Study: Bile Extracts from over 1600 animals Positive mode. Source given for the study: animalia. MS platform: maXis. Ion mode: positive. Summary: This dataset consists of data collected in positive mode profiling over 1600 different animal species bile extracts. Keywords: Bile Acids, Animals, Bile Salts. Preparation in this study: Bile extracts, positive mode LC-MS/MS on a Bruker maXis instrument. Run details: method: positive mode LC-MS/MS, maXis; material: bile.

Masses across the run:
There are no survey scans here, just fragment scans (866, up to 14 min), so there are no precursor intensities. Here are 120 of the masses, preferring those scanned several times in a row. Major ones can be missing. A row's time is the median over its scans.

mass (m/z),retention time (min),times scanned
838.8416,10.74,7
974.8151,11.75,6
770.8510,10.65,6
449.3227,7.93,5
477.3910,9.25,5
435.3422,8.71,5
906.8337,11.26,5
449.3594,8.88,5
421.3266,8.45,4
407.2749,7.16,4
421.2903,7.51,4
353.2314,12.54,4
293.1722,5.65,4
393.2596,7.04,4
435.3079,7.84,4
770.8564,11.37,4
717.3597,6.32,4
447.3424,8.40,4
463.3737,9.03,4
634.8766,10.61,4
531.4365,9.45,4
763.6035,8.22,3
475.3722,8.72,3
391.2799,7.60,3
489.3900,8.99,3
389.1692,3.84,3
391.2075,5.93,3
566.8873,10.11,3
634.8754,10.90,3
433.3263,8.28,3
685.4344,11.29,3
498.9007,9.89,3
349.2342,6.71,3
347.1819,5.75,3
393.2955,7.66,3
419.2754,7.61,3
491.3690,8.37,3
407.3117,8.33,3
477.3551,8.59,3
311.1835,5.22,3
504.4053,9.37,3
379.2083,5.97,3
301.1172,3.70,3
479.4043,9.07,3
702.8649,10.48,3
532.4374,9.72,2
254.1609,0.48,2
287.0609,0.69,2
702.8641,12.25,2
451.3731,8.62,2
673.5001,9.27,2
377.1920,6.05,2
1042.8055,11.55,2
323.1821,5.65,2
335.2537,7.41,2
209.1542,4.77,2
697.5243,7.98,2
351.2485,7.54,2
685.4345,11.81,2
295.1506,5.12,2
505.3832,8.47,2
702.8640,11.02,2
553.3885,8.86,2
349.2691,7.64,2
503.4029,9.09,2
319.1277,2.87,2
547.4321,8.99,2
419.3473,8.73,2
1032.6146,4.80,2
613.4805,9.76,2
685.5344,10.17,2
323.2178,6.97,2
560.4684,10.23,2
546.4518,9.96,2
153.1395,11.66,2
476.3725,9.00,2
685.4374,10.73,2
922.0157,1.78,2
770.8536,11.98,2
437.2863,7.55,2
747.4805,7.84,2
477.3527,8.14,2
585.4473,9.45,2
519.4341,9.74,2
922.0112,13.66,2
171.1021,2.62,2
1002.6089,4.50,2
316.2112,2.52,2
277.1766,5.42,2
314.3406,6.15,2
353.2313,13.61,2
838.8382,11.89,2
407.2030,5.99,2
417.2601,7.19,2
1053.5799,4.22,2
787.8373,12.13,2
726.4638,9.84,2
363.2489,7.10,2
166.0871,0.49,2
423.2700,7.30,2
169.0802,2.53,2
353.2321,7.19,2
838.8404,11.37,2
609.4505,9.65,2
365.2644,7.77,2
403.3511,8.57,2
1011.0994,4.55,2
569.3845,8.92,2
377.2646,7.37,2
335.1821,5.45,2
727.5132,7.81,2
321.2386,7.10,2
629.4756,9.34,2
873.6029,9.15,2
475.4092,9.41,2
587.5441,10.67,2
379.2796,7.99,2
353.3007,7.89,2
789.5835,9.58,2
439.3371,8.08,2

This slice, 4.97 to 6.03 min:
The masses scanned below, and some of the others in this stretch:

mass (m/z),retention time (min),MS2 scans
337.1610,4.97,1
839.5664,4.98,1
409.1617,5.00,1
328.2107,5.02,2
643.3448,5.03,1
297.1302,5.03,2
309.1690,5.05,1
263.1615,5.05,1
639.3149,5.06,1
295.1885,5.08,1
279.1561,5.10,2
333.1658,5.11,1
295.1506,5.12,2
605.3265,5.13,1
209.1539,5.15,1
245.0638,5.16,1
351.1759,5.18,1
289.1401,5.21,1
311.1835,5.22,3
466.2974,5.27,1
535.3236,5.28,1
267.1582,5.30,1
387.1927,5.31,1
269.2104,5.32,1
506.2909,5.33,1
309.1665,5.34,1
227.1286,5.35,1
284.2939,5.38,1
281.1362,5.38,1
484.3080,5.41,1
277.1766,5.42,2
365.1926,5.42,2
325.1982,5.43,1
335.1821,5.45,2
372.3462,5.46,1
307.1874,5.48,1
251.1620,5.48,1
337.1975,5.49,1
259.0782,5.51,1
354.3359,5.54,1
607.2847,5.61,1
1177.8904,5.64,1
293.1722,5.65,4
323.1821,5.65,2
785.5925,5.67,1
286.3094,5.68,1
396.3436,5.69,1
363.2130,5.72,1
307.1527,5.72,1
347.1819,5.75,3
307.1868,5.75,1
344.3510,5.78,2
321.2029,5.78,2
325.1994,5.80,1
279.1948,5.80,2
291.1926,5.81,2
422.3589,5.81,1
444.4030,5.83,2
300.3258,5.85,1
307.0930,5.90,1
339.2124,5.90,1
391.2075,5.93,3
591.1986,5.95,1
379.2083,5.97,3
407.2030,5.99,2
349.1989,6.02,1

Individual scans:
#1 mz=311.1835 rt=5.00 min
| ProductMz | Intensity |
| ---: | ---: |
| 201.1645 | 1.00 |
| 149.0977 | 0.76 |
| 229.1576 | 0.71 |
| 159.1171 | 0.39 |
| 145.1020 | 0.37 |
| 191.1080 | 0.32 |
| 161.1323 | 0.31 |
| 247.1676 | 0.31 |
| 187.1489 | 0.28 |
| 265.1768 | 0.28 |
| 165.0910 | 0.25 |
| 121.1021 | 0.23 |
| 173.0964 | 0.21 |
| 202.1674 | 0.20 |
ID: C17H27O5+; most likely C17H26O5 as [M+H]+. No structure assigned. Estimated probability 0.85.
Peak formulas, by exact mass: 121.1021 = C9H13+; 145.1020 = C11H13+; 159.1171 = C12H15+; 161.1323 = C12H17+; 165.0910 = C10H13O2+; 187.1489 = C14H19+; 191.1080 = C12H15O2+; 201.1645 = C15H21+; 229.1576 = C16H21O+; 247.1676 = C16H23O2+

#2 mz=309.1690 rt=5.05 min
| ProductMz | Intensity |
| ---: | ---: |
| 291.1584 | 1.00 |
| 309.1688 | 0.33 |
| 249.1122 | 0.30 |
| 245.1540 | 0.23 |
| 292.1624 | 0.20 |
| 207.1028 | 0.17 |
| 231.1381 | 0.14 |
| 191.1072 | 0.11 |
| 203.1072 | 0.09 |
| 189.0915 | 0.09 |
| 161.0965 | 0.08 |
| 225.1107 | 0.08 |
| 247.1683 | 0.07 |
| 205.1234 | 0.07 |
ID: C17H25O5+; most likely C17H24O5 as [M+H]+. No structure assigned. Estimated probability 0.95.
Peak formulas, by exact mass: 161.0965 = C11H13O+; 189.0915 = C12H13O2+; 191.1072 = C12H15O2+; 203.1072 = C13H15O2+; 205.1234 = C13H17O2+; 207.1028 = C12H15O3+; 225.1107 = C12H17O4+; 231.1381 = C15H19O2+; 245.1540 = C16H21O2+; 247.1683 = C16H23O2+; 249.1122 = C14H17O4+; 291.1584 = C17H23O4+; 309.1688 = precursor

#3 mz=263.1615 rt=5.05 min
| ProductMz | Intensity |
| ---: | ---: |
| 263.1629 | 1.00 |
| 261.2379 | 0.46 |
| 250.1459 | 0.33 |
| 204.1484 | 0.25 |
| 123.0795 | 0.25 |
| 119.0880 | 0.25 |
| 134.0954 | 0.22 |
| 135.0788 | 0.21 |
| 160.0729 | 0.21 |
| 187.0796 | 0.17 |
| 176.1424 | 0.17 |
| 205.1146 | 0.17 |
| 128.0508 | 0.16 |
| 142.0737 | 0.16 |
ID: Ion formula probably C16H23O3+. This scan alone may not settle the call.

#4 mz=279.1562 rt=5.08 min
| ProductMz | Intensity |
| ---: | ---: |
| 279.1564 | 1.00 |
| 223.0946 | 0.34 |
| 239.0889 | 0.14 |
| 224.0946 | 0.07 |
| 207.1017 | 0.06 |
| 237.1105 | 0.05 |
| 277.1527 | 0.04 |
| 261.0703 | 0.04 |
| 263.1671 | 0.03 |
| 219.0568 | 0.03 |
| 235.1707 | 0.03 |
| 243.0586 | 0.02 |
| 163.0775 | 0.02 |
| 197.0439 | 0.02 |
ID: Losses from the precursor: C3H6 to 237.1105, C4H8 to 223.0946. Formula: undetermined. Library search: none.

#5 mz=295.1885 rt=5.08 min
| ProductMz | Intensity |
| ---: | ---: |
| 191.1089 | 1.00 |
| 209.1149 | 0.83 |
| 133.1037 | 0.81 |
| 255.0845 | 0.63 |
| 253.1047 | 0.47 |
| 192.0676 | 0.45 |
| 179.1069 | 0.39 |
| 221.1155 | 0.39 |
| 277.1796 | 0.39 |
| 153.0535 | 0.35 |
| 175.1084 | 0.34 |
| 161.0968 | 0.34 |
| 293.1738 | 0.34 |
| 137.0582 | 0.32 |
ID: Ion formula probably C17H27O4+. This scan alone may not settle the call. Much of the strong signal is not assigned to this ion.

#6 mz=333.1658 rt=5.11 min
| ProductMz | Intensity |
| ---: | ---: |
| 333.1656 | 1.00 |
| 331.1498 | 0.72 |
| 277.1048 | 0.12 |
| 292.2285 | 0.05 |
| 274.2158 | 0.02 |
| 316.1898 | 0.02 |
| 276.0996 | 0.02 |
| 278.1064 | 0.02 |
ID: Losses from the precursor: C4H8 to 277.1048. Tentative formulas, best first: C14H25N2O7+ 0.19. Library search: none.

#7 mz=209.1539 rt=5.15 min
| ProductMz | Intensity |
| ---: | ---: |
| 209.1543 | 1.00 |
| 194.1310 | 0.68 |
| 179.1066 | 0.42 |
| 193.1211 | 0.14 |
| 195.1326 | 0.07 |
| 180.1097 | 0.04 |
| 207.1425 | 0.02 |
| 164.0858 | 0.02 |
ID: C13H21O2+; most likely C13H20O2 as [M+H]+. No structure assigned. Estimated probability 0.96.
Peak formulas, by exact mass: 179.1066 = C11H15O2+; 193.1211 = C12H17O2+; 209.1543 = precursor
Ranked candidates for C13H20O2 [M+H]+: 2,6-ditert-butylpyran-4-one, CC(C)(C)c1cc(=O)cc(C(C)(C)C)o1: 0.10; not listed: 0.90

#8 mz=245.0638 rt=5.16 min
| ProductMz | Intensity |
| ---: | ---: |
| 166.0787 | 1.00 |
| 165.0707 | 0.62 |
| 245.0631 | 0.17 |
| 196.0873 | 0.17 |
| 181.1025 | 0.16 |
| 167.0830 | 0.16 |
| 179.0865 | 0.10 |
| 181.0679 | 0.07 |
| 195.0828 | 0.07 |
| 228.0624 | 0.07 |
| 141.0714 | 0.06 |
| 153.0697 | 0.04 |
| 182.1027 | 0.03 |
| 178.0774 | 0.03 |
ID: Ion formula probably C14H13O2S+. Estimated probability 0.68.
Peak formulas, by exact mass: 153.0697 = C12H9+; 165.0707 = C13H9+; 179.0865 = C14H11+; 181.1025 = C14H13+; 245.0631 = precursor

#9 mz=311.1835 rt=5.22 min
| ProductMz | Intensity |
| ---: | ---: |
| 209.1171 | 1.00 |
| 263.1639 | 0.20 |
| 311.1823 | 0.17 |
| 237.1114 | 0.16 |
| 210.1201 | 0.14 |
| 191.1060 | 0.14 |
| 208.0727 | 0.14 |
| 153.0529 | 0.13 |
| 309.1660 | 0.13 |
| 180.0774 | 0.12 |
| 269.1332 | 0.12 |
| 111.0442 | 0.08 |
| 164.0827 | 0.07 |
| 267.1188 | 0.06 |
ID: C17H27O5+; most likely C17H26O5 as [M+H]+. No structure assigned. Estimated probability 0.84.
Peak formulas, by exact mass: 111.0442 = C6H7O2+; 153.0529 = C8H9O3+; 191.1060 = C12H15O2+; 209.1171 = C12H17O3+; 237.1114 = C13H17O4+; 263.1639 = C16H23O3+; 311.1823 = precursor

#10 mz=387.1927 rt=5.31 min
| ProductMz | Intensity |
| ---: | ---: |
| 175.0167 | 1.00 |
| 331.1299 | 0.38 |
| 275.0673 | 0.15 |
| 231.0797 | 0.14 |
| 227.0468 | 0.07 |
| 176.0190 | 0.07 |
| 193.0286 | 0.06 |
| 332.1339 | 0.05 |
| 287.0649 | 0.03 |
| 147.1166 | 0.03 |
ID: Ion formula probably C19H32O6P+.

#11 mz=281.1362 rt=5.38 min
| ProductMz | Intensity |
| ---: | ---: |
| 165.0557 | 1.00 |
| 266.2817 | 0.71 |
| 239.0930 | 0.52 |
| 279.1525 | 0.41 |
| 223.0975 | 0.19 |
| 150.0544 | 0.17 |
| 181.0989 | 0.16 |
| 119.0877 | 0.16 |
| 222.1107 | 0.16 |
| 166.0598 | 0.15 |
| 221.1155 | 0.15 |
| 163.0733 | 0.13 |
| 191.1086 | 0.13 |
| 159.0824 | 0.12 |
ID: Ion formula probably C13H22NaO5+. This spectrum alone may not be enough to confirm it. Much of the strong signal is not assigned to this ion.

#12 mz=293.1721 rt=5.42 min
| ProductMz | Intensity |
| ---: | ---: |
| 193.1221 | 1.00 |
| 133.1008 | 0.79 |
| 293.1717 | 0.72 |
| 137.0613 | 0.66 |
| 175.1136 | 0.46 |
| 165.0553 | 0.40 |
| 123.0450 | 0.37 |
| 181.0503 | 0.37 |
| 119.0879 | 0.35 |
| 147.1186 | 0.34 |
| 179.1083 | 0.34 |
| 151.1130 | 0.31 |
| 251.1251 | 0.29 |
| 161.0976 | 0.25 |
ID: Ion formula probably C17H25O4+. This scan alone may not settle the call. Estimated probability 0.75.
Peak formulas, by exact mass: 123.0450 = C7H7O2+; 133.1008 = C10H13+; 165.0553 = C9H9O3+; 181.0503 = C9H9O4+; 193.1221 = C12H17O2+; 251.1251 = C14H19O4+; 293.1717 = precursor

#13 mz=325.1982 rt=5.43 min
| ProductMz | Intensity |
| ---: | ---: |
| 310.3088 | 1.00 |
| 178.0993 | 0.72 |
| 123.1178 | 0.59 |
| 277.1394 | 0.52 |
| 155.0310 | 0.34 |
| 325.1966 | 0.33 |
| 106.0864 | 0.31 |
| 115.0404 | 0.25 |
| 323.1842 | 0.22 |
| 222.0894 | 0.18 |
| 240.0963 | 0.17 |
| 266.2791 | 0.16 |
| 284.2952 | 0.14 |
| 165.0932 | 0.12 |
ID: By mass alone: 123.1178 C9H15+, 106.0864 C4H12NO2+. Formula: undetermined. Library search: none.

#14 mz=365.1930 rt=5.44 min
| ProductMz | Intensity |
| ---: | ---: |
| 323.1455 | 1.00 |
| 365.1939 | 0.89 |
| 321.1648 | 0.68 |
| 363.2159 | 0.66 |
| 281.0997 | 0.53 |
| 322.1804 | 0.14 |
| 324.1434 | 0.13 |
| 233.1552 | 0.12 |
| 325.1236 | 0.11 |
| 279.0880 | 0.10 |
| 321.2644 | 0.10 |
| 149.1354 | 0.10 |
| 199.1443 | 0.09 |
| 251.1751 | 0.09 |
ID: Ion formula probably C18H30NaO6+. Estimated probability 0.52.
Peak formulas, by exact mass: 233.1552 = C15H21O2+; 281.0997 = C12H18NaO6+; 321.1648 = C16H26NaO5+; 323.1455 = C15H24NaO6+; 365.1939 = precursor

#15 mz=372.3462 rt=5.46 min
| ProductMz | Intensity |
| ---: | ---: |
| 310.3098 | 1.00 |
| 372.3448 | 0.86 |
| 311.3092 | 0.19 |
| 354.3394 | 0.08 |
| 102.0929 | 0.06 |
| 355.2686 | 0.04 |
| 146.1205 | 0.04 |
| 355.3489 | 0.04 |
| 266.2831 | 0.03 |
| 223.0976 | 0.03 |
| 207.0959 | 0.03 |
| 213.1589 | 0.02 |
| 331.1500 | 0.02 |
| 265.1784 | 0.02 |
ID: C22H46NO3+; most likely C22H45NO3 as [M+H]+. No structure assigned. Estimated probability 0.74.
Peak formulas, by exact mass: 310.3098 = C20H40NO+; 372.3448 = precursor

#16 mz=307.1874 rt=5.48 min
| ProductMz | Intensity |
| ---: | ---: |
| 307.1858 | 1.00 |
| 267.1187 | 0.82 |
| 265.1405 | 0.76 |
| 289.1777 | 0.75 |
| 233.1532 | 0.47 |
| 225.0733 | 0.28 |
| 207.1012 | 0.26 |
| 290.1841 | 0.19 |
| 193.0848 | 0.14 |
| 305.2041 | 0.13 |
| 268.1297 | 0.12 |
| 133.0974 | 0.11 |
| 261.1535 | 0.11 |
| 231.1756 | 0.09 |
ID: Losses from the precursor: H2O to 289.1777, C3H6 to 265.1405. Formula: undetermined. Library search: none.

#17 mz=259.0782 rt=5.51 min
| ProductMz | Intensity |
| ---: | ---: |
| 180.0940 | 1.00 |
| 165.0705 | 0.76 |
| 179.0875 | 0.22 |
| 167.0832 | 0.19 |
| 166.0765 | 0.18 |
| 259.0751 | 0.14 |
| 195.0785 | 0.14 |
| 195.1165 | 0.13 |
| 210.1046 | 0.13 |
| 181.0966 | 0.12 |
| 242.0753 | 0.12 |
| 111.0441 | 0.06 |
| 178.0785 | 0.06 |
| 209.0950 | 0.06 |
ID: Ion formula probably C15H15O2S+. Estimated probability 0.54.
Peak formulas, by exact mass: 111.0441 = C6H7O2+; 165.0705 = C13H9+; 195.0785 = C14H11O+; 195.1165 = C15H15+; 209.0950 = C15H13O+

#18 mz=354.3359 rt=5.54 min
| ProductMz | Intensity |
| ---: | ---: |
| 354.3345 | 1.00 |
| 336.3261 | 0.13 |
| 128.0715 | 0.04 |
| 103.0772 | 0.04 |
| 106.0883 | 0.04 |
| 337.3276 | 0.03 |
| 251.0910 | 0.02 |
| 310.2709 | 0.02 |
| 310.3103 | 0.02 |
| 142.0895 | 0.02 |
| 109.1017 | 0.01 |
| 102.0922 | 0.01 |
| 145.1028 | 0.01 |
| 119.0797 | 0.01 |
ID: Ion formula probably C22H44NO2+. Estimated probability 0.80.
Peak formulas, by exact mass: 102.0922 = C5H12NO+; 109.1017 = C8H13+; 128.0715 = C6H10NO2+; 310.2709 = C19H36NO2+; 310.3103 = C20H40NO+; 336.3261 = C22H42NO+; 354.3345 = precursor

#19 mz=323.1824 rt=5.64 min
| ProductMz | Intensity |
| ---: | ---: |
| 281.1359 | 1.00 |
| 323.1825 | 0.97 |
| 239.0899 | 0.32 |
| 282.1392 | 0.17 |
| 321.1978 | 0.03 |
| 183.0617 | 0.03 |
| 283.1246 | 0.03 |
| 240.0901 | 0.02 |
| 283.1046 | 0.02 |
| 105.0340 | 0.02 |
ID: Losses from the precursor: C3H6 to 281.1359. Formula: undetermined. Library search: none.

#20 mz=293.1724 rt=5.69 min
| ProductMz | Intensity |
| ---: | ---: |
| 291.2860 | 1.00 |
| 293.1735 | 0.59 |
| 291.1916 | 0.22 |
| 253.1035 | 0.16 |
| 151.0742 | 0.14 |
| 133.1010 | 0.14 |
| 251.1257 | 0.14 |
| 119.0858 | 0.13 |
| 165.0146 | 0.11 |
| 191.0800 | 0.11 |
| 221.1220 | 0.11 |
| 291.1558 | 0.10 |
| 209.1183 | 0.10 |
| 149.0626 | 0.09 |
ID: Ion formula probably C17H25O4+. This scan alone may not settle the call. Much of the strong signal is not assigned to this ion.

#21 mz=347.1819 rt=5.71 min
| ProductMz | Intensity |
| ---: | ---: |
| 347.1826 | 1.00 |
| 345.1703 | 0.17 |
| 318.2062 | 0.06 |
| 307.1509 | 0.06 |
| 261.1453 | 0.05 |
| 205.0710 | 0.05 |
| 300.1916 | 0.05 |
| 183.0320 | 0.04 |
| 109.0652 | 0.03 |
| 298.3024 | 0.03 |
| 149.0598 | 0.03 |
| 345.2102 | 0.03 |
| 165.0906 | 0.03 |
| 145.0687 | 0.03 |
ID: Ion formula probably C18H28NaO5+. Another ion of the same compound would help confirm this.

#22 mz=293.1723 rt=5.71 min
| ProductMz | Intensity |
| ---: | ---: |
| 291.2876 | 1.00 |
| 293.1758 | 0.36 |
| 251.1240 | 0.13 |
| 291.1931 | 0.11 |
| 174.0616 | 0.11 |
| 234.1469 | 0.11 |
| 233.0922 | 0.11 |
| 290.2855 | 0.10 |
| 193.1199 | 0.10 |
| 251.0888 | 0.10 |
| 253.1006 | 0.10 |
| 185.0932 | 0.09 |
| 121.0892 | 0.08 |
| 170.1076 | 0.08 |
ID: Losses from the precursor: C3H6 to 251.1240. Formula: undetermined. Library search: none.

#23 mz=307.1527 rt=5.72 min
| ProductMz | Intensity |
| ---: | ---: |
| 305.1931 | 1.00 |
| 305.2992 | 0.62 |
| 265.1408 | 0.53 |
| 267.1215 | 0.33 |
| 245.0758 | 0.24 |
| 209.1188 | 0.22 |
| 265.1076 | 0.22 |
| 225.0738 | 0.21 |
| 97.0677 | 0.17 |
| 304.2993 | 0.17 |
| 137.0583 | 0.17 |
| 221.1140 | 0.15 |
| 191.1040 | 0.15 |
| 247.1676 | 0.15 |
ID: Losses from the precursor: C2H2O to 265.1408. Formula: undetermined. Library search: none.

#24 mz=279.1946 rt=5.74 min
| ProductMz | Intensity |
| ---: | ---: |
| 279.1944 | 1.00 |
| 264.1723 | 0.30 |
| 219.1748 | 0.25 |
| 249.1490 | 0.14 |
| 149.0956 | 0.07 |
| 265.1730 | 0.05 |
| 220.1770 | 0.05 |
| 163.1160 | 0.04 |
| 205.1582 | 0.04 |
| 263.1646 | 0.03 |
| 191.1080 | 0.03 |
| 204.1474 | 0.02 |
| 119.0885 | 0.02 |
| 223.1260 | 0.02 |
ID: Ion formula probably C17H27O3+. Estimated probability 0.89.
Peak formulas, by exact mass: 149.0956 = C10H13O+; 191.1080 = C12H15O2+; 205.1582 = C14H21O+; 219.1748 = C15H23O+; 249.1490 = C15H21O3+; 263.1646 = C16H23O3+; 279.1944 = precursor

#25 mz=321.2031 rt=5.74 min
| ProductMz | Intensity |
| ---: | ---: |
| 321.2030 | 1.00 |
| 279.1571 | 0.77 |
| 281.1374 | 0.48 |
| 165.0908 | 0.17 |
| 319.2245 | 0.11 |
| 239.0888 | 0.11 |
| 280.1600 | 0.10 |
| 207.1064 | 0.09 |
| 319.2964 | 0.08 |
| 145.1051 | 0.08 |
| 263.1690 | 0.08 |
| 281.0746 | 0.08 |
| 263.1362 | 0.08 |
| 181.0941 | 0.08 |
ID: Losses from the precursor: C3H6 to 279.1571. Formula: undetermined. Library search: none.

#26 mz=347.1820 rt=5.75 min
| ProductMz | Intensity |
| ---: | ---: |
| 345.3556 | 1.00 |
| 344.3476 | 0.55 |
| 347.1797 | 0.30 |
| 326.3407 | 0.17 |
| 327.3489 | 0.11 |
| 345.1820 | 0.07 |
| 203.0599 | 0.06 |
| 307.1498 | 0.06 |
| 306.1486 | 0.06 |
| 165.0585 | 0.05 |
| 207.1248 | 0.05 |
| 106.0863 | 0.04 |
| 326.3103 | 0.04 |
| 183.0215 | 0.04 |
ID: Ion formula probably C18H28NaO5+. Another ion of the same compound would help confirm this. Much of the strong signal is not assigned to this ion.

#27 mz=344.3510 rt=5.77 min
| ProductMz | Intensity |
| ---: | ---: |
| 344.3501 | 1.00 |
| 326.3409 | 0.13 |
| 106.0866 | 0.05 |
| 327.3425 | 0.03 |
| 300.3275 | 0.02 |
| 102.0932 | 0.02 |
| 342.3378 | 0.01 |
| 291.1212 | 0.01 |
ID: Ion formula C21H46NO2+; adduct and structure open. Estimated probability 1.00.
Peak formulas, by exact mass: 300.3275 = C19H42NO+; 326.3409 = C21H44NO+; 344.3501 = precursor

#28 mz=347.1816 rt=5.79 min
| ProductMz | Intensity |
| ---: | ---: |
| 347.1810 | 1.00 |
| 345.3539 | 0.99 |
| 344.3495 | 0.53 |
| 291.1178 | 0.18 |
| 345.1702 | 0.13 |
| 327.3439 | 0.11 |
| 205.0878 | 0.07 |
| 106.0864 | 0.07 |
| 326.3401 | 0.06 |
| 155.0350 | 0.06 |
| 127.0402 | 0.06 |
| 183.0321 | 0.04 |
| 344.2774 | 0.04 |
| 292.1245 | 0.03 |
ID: Ion formula probably C18H28NaO5+. Another ion of the same compound would help confirm this. Much of the strong signal is not assigned to this ion.

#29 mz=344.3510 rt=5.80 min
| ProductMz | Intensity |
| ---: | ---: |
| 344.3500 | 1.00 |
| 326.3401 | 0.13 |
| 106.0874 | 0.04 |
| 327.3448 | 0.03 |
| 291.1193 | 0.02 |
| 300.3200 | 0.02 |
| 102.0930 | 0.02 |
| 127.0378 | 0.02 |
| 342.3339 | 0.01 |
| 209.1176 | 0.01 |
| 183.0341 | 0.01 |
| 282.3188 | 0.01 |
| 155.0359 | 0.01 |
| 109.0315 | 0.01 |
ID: Losses from the precursor: H2O to 326.3401. Tentative formulas, best first: C21H46NO2+ 0.78. The first would be C21H45NO2 as [M+H]+. Under C21H46NO2+: peaks explained: 326.3401 C21H44NO+, 106.0874 C4H12NO2+. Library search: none.

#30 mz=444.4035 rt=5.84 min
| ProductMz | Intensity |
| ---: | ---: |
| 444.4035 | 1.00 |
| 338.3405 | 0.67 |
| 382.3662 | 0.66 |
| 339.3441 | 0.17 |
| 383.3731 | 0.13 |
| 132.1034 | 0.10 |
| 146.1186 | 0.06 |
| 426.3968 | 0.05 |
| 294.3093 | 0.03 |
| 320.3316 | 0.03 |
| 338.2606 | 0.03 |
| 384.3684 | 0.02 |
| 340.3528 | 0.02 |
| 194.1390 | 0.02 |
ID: Ion formula C26H54NO4+; adduct and structure open. Estimated probability 0.97. Likely class: Organonitrogen compounds.
Peak formulas, by exact mass: 146.1186 = C7H16NO2+; 338.3405 = C22H44NO+; 382.3662 = C24H48NO2+; 426.3968 = C26H52NO3+; 444.4035 = precursor

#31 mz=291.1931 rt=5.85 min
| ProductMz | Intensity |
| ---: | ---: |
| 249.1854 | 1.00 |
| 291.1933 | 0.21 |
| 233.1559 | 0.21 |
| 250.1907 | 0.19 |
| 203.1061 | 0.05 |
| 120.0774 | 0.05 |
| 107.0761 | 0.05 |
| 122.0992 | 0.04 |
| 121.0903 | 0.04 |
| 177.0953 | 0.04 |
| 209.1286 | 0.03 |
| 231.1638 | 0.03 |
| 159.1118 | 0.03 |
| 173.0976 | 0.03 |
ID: Ion formula C18H27O3+; adduct and structure open. Estimated probability 0.99.
Peak formulas, by exact mass: 203.1061 = C13H15O2+; 249.1854 = C16H25O2+; 291.1933 = precursor

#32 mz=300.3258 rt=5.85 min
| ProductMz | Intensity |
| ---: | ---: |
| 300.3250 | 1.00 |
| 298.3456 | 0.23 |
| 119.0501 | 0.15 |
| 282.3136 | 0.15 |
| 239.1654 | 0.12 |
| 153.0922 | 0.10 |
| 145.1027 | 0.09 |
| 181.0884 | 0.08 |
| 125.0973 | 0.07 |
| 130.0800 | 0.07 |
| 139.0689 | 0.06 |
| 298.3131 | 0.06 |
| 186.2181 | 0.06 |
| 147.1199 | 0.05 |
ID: Ion formula probably C19H42NO+.

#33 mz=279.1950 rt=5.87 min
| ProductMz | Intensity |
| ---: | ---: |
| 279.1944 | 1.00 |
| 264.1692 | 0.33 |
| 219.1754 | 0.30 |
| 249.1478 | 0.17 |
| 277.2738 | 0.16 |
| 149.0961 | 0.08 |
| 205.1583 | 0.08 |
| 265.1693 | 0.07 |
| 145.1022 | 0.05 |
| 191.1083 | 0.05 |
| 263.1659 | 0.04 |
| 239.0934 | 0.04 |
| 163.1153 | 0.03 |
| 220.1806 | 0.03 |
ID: Ion formula probably C17H27O3+. Estimated probability 0.89.
Peak formulas, by exact mass: 145.1022 = C11H13+; 149.0961 = C10H13O+; 205.1583 = C14H21O+; 219.1754 = C15H23O+; 249.1478 = C15H21O3+; 263.1659 = C16H23O3+; 279.1944 = precursor

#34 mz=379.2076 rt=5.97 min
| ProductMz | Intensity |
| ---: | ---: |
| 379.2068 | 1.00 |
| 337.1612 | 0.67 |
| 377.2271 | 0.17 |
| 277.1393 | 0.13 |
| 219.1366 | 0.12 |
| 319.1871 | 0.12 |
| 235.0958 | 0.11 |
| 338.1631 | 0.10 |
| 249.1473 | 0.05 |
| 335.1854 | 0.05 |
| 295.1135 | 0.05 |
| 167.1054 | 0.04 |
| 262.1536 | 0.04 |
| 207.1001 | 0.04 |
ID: Losses from the precursor: C3H6 to 337.1612, C2H4O2 to 319.1871. Tentative formulas, best first: C16H31N2O8+ 0.12. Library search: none.

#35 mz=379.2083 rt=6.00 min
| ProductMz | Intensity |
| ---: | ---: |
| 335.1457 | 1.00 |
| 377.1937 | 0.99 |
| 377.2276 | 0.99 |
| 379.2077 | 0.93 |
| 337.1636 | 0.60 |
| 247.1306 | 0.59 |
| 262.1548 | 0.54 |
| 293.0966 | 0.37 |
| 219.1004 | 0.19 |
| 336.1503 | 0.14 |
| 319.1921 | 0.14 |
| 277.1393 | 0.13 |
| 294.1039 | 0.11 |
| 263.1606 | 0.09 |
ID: Ion formula probably C19H32NaO6+. This spectrum alone may not be enough to confirm it. Estimated probability 0.62.
Peak formulas, by exact mass: 219.1004 = C11H16NaO3+; 247.1306 = C13H20NaO3+; 277.1393 = C14H22NaO4+; 293.0966 = C13H18NaO6+; 319.1921 = C19H27O4+; 335.1457 = C16H24NaO6+; 337.1636 = C16H26NaO6+; 379.2077 = precursor

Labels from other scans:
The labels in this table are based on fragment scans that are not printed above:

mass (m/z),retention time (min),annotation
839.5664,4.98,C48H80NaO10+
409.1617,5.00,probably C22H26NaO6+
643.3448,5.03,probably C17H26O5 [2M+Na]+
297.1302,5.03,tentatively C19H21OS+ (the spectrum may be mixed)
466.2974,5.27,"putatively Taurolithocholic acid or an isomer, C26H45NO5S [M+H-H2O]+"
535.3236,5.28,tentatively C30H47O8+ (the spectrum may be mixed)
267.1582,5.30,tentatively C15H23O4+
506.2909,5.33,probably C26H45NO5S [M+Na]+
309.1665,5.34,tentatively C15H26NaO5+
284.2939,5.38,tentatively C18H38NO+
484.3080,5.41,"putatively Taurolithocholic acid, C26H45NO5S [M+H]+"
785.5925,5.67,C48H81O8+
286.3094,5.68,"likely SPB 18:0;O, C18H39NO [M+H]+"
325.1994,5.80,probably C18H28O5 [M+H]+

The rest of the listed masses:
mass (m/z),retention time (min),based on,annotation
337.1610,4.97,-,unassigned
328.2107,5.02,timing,probably [M+NH4]+ of the molecule that gives 643.3448 (C17H26O5)
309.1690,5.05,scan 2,probably C17H24O5 [M+H]+
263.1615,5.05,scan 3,tentatively C16H23O3+
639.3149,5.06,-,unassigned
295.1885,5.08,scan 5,tentatively C17H27O4+ (the spectrum may be mixed)
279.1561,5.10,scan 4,unassigned
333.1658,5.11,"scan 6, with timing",probably [M+Na]+ of the molecule that gives 643.3448 (C17H26O5)
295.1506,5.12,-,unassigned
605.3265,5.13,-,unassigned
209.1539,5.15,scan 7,probably C13H20O2 [M+H]+
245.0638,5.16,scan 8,tentatively C14H13O2S+
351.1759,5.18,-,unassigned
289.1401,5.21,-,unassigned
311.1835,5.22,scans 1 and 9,probably C17H26O5 [M+H]+
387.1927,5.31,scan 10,tentatively C19H32O6P+
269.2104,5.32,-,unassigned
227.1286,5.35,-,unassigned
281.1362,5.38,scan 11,tentatively C13H22NaO5+ (the spectrum may be mixed)
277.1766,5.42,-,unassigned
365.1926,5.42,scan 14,tentatively C18H30NaO6+
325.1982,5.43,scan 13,unassigned
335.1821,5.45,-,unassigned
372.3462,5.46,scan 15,probably C22H45NO3 [M+H]+
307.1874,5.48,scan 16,unassigned
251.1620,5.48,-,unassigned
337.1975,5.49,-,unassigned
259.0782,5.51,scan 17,tentatively C15H15O2S+
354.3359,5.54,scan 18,tentatively C22H44NO2+
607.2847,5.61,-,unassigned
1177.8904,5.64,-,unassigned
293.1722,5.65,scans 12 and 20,tentatively C17H25O4+
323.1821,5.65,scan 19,unassigned
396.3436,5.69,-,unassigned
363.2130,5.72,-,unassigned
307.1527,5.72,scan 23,unassigned
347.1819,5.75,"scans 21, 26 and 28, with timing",probably [M+Na]+ of the molecule that gives 325.1994 (C18H28O5)
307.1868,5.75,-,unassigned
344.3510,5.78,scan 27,C21H46NO2+
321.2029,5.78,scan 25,unassigned
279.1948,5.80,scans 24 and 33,tentatively C17H27O3+
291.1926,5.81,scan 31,C18H27O3+
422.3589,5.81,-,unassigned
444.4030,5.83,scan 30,C26H54NO4+
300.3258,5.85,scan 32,tentatively C19H42NO+
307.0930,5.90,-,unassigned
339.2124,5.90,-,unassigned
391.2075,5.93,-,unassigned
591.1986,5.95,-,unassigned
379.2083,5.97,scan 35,tentatively C19H32NaO6+
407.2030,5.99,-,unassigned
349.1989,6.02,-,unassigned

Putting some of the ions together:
- At 5.03 min, 3 masses probably come from one molecule, C17H26O5: 643.3448 [2M+Na]+, 333.1658 [M+Na]+ and 328.2107 [M+NH4]+.
- At 5.80 min, 2 masses probably come from one molecule, C18H28O5: 325.1994 [M+H]+ and 347.1819 [M+Na]+.